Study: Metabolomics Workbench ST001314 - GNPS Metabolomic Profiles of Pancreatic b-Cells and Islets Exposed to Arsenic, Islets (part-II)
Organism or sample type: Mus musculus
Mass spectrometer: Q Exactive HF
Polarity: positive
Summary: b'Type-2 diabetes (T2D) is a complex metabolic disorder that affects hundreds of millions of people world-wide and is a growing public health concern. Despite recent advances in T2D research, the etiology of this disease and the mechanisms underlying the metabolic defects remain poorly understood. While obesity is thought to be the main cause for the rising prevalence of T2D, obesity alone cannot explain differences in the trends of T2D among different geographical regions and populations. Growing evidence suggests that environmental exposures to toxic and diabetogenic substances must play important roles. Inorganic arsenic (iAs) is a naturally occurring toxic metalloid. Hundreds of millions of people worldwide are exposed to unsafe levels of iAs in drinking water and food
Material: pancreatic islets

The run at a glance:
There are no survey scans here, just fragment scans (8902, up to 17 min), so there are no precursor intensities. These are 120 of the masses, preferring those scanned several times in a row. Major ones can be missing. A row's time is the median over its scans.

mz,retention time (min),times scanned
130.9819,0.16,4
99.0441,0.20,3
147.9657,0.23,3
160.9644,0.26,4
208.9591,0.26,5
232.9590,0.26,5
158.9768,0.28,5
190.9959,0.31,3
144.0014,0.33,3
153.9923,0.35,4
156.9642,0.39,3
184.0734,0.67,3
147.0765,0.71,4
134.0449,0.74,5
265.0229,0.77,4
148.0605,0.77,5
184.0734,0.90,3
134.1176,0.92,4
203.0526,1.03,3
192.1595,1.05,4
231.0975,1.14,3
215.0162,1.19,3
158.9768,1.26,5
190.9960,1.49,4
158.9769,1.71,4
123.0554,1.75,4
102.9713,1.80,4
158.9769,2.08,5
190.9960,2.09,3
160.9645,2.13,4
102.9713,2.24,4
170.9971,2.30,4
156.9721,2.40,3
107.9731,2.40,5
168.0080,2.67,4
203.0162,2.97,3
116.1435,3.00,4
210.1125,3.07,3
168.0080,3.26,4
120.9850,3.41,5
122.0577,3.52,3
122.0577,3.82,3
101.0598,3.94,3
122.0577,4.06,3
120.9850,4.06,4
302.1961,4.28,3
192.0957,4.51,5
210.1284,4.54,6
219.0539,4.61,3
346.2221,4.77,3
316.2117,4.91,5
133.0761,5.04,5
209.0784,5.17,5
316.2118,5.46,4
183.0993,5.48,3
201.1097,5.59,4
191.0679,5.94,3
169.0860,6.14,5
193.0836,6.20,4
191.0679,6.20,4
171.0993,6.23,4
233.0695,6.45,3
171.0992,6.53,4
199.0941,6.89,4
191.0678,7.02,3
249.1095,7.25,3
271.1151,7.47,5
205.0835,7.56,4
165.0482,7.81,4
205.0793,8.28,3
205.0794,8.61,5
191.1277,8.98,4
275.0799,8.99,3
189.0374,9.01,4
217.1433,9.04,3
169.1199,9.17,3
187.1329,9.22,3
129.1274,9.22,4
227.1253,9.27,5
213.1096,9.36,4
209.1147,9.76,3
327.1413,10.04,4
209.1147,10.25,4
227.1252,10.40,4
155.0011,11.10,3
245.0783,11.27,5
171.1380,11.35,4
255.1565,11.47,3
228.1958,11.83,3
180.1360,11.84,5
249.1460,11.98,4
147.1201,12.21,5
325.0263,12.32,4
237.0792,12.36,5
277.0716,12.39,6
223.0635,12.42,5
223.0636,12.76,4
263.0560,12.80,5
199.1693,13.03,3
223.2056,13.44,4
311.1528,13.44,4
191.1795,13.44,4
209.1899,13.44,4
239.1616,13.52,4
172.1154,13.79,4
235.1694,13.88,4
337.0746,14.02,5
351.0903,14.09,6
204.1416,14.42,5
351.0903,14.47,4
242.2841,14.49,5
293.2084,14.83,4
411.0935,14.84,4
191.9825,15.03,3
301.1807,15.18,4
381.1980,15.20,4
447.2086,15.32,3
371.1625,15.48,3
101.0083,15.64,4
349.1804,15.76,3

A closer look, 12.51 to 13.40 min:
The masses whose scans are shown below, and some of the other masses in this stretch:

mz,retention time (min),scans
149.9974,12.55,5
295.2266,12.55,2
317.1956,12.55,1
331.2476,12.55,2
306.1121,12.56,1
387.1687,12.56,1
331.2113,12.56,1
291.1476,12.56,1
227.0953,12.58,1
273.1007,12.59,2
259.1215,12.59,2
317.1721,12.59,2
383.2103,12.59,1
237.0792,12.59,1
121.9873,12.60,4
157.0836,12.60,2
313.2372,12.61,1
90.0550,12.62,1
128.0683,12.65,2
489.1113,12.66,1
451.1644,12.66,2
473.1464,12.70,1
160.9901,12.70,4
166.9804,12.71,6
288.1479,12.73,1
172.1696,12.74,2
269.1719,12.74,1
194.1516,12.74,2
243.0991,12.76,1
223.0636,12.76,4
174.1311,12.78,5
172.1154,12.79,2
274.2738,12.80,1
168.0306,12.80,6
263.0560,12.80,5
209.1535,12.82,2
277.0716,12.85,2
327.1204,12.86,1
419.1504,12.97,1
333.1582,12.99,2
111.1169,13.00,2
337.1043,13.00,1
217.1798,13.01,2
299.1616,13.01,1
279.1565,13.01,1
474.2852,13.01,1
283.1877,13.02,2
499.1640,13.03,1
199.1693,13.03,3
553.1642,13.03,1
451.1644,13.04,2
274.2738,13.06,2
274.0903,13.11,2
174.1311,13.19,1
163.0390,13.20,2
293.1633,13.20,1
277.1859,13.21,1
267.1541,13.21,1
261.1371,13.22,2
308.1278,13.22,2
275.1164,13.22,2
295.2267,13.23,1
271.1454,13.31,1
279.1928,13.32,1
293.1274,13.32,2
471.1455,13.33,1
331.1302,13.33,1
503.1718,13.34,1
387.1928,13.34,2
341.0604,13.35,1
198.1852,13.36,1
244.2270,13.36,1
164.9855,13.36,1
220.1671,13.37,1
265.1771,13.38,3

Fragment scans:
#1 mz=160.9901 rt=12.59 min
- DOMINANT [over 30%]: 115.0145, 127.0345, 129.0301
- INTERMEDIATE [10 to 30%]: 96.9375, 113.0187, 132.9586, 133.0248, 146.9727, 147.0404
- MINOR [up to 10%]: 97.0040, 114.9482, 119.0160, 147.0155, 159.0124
Reads as magnesium adduct ion (MgC7H5OS+). Confidence 0.63.

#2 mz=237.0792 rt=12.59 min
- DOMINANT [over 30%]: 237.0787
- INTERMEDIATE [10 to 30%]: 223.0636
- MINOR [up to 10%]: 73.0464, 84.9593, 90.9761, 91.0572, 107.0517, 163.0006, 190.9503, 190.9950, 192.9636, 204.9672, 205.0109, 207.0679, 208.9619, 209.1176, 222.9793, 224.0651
Reads as siloxane background ion. Confidence 0.95.

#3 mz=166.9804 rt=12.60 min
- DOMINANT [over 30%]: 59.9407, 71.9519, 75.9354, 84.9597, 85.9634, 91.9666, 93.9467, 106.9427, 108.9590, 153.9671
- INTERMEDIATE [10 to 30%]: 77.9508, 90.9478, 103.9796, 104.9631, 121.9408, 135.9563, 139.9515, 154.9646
Reads as inorganic or metal-containing ion. Confidence 0.80.

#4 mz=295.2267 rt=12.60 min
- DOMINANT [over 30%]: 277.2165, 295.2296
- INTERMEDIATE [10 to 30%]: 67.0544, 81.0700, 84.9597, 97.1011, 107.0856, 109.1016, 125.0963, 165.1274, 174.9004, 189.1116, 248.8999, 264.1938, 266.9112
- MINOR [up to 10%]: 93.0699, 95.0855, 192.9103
Neutral losses: H2O to 277.2165.

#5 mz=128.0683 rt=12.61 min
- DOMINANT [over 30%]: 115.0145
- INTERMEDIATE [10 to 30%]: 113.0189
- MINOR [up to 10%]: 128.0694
Ion formula C4H11NNaO2+; adduct and structure open. This ion alone may not settle the call. Some main peaks are unassigned, so the spectrum may be mixed.

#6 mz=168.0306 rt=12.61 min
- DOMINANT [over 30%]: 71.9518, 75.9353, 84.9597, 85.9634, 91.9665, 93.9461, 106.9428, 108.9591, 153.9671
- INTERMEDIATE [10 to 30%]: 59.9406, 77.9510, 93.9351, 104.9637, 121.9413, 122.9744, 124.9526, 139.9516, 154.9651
Reads as inorganic or metal-containing ion. Confidence 0.80.

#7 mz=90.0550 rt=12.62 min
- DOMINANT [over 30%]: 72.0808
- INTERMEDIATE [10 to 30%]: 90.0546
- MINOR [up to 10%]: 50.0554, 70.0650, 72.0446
Ion formula C3H8NO2+; adduct and structure open. Some main peaks are unassigned, so the spectrum may be mixed.

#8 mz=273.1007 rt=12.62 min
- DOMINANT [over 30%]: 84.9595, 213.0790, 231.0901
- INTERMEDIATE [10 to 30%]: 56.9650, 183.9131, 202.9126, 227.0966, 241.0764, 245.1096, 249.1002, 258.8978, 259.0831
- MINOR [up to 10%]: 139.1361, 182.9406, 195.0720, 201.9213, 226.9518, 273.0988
Reads as calcium adduct ion (CaC11H21O5+). Confidence 0.78.

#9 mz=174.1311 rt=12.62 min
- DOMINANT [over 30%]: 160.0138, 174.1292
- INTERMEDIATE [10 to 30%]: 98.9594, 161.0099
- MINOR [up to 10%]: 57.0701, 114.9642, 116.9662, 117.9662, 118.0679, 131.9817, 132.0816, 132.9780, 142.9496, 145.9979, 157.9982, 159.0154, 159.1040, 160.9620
Neutral losses: C4H8 to 118.0679.

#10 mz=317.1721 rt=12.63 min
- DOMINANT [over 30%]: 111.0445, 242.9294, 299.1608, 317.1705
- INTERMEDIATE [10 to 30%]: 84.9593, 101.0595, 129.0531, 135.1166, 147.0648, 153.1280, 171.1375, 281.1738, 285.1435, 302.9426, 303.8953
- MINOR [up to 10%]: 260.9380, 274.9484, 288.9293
Likely formula C17H26O4 ([M+Na]+, ion C17H26NaO4+). This ion alone may not settle the call. Confidence 0.82.
Annotated peaks:
101.0595 C5H9O2+
111.0445 C6H7O2+
135.1166 C10H15+
147.0648 C6H11O4+
153.1280 C10H17O+
171.1375 C10H19O2+
281.1738 C16H25O4+
299.1608 C17H24NaO3+
317.1705 C17H26NaO4+ precursor

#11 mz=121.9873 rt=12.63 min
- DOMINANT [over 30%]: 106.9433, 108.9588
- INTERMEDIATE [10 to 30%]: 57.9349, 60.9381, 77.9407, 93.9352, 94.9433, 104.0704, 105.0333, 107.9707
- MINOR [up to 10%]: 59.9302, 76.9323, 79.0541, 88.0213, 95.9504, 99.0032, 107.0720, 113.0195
Reads as inorganic or metal-containing ion. Confidence 0.80.

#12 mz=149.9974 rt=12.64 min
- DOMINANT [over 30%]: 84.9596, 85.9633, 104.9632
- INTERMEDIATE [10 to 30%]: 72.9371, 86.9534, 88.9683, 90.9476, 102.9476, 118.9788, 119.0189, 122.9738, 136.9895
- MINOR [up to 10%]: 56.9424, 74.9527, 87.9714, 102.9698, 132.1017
Reads as inorganic or metal-containing ion. Confidence 0.80.

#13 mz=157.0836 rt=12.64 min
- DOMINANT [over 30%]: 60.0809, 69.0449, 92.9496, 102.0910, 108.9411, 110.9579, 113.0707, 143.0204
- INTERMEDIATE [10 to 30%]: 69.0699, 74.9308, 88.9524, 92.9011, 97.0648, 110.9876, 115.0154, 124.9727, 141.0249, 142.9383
Tentative composition C6H14NaO3+. This spectrum alone may not be enough to confirm it.

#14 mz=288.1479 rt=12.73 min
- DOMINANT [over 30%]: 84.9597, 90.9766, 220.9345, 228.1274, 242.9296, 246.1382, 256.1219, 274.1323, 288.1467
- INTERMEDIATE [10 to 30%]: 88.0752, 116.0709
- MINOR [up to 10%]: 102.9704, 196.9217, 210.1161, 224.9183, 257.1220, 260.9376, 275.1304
Neutral losses: CH4O to 256.1219, C2H2O to 246.1382, C2H4O2 to 228.1274.

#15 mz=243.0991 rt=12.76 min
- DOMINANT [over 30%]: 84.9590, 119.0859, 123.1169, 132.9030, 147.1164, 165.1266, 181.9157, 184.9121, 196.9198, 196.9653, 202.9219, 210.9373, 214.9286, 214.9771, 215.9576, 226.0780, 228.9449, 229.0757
Not annotated.

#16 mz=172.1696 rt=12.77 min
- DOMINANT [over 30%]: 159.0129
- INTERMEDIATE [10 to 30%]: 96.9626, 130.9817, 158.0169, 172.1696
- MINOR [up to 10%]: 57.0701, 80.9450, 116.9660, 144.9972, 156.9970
Ion formula C10H22NO+; adduct and structure open. This scan alone may not settle the call. Some main peaks are unassigned, so the spectrum may be mixed.

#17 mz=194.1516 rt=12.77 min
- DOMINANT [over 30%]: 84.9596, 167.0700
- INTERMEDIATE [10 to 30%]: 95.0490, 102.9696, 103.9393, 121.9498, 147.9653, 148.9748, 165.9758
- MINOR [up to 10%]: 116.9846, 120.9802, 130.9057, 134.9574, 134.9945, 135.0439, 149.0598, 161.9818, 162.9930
Ion formula C10H21NNaO+; adduct and structure open. This ion alone may not settle the call. Some main peaks are unassigned, so the spectrum may be mixed.

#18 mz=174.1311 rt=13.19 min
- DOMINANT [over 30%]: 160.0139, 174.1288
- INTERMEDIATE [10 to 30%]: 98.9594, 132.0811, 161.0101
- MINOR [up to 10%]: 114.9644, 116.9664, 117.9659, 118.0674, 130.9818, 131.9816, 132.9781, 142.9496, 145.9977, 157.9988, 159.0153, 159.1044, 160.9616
Neutral losses: C4H8 to 118.0674.

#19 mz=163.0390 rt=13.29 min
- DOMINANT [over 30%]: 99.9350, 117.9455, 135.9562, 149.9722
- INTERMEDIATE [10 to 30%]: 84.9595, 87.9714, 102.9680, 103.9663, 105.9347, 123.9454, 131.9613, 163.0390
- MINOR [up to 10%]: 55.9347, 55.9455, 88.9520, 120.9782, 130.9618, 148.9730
Reads as inorganic or metal-containing ion. Confidence 0.80.

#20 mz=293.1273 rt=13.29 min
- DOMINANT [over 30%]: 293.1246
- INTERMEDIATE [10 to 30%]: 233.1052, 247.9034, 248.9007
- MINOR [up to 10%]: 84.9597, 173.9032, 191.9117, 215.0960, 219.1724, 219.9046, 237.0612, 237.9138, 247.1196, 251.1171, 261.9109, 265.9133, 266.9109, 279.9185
Neutral losses: C2H2O to 251.1171, C2H4O2 to 233.1052.

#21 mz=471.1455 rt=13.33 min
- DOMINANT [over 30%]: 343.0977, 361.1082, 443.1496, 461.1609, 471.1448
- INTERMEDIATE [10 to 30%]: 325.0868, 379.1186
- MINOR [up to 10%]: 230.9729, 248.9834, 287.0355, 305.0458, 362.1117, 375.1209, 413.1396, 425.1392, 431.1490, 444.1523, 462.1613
Neutral losses: CO to 443.1496, CH2O2 to 425.1392, C6H10O4 to 325.0868.

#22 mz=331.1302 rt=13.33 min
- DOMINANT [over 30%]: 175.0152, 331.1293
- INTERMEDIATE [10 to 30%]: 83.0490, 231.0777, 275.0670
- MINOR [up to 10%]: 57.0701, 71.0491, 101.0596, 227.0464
Tentative formulas, best first: C15H24O6P+ 0.65; C20H20NaO3+ 0.26. If right, neutral C15H23O6P, [M+H]+. If C15H24O6P+: assigned ions: 275.0670 C11H16O6P+, 231.0777 C10H16O4P+, 227.0464 C10H12O4P+, 175.0152 C6H8O4P+, 101.0596 C5H9O2+, 83.0490 C5H7O+, 71.0491 C4H7O+, 57.0701 C4H9+. Neutral losses: C4H8 to 275.0670.

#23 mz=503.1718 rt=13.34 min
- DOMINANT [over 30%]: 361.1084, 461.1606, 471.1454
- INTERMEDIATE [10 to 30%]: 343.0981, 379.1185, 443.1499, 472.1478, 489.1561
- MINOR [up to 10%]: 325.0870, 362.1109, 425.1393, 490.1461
Neutral losses: CH4O to 471.1454, C2H2O to 461.1606, C2H4O2 to 443.1499.

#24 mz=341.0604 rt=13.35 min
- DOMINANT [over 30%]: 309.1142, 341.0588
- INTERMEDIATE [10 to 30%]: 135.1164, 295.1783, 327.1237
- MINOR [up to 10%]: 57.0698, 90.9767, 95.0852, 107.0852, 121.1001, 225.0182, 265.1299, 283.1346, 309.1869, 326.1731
Ion formula C20H14NaO2S+; adduct and structure open. This ion alone may not settle the call.

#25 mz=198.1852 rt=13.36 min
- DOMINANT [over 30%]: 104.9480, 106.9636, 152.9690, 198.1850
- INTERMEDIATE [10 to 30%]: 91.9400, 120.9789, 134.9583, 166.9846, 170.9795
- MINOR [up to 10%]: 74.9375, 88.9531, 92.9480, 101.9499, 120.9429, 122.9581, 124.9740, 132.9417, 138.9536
Reads as inorganic or metal-containing ion. Confidence 0.80.

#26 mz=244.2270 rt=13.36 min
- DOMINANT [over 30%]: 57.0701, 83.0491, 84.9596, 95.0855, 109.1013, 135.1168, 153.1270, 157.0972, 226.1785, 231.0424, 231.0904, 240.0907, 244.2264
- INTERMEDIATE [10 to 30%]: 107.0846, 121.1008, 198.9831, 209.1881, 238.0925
Likely formula C14H26O2 ([M+NH4]+, ion C14H30NO2+).

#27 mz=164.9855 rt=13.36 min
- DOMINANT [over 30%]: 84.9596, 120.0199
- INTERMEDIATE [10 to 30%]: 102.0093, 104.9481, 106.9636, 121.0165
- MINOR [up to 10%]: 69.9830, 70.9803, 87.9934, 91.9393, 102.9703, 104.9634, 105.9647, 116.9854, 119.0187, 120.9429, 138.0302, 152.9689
Reads as inorganic or metal-containing ion. Confidence 0.80.

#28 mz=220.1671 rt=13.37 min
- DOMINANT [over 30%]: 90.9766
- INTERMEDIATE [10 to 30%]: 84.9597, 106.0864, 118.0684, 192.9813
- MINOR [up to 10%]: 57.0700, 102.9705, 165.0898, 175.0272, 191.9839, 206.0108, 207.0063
Unknown.

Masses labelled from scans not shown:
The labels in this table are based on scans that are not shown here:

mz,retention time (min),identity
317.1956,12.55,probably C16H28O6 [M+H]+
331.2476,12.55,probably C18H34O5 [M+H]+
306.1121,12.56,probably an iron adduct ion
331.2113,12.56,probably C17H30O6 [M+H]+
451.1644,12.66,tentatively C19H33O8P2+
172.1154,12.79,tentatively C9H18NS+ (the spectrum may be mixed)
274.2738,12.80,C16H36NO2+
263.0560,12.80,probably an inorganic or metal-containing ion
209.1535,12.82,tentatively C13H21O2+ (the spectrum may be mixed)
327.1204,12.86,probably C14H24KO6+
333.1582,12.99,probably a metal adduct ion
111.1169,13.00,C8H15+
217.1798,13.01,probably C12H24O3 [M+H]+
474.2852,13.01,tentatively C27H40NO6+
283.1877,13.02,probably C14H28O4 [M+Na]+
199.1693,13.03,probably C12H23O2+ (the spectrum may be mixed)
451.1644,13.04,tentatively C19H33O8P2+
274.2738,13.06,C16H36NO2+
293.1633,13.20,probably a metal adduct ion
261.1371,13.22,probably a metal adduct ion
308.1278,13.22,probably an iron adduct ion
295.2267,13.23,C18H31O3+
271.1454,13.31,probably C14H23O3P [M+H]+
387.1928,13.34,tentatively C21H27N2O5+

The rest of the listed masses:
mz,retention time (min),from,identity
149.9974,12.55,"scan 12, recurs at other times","probably an inorganic or metal-containing ion (perhaps background, or a peak's tail)"
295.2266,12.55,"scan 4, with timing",probably [M+H-2H2O]+ of the molecule that gives 331.2476 (C18H34O5)
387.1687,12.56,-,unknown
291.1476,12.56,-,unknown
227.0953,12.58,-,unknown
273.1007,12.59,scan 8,probably a calcium adduct ion
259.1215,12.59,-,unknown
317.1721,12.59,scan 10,probably C17H26O4 [M+Na]+
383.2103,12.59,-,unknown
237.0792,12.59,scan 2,probably a siloxane background ion
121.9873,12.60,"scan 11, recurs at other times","probably an inorganic or metal-containing ion (perhaps background, or a peak's tail)"
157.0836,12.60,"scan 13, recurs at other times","tentatively C6H14NaO3+ (perhaps background, or a peak's tail)"
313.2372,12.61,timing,probably [M+H-H2O]+ of the molecule that gives 331.2476 (C18H34O5)
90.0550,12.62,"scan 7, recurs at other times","probably C3H8NO2+ (the spectrum may be mixed) (perhaps background, or a peak's tail)"
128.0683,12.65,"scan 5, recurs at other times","probably C4H11NNaO2+ (the spectrum may be mixed) (perhaps background, or a peak's tail)"
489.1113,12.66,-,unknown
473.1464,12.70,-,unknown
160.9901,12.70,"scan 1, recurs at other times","probably a magnesium adduct ion (perhaps background, or a peak's tail)"
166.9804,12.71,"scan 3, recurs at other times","probably an inorganic or metal-containing ion (perhaps background, or a peak's tail)"
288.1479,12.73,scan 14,unknown
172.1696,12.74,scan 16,probably C10H22NO+ (the spectrum may be mixed)
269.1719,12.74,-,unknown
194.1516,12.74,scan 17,probably C10H21NNaO+ (the spectrum may be mixed)
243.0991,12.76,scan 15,unknown
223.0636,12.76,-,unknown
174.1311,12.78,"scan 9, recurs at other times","unknown (perhaps background, or a peak's tail)"
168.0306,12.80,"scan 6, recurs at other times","probably an inorganic or metal-containing ion (perhaps background, or a peak's tail)"
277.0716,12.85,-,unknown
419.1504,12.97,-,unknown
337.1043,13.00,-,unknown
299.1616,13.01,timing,probably [M+K]+ of the molecule that gives 283.1877 (C14H28O4)
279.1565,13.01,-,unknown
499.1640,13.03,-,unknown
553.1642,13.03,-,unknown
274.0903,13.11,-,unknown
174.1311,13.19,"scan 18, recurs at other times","unknown (perhaps background, or a peak's tail)"
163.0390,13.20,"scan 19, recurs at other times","probably an inorganic or metal-containing ion (perhaps background, or a peak's tail)"
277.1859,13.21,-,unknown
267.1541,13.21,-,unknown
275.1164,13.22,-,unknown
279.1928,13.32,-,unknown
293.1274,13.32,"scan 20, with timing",probably [M+Na]+ of the molecule that gives 271.1454 (C14H23O3P)
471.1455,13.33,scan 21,unknown
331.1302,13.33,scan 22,unknown
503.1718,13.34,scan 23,unknown
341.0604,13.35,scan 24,probably C20H14NaO2S+
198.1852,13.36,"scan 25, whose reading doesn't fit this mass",unknown
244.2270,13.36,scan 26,probably C14H26O2 [M+NH4]+
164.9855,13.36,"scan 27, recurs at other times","probably an inorganic or metal-containing ion (perhaps background, or a peak's tail)"
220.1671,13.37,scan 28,unknown
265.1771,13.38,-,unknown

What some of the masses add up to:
- At 12.55 min, 3 masses probably come from one molecule, C18H34O5: 331.2476 [M+H]+, 313.2372 [M+H-H2O]+ and 295.2266 [M+H-2H2O]+.
- At 13.02 min, 2 masses probably come from one molecule, C14H28O4: 283.1877 [M+Na]+ and 299.1616 [M+K]+.
- At 13.31 min, 2 masses probably come from one molecule, C14H23O3P: 271.1454 [M+H]+ and 293.1274 [M+Na]+.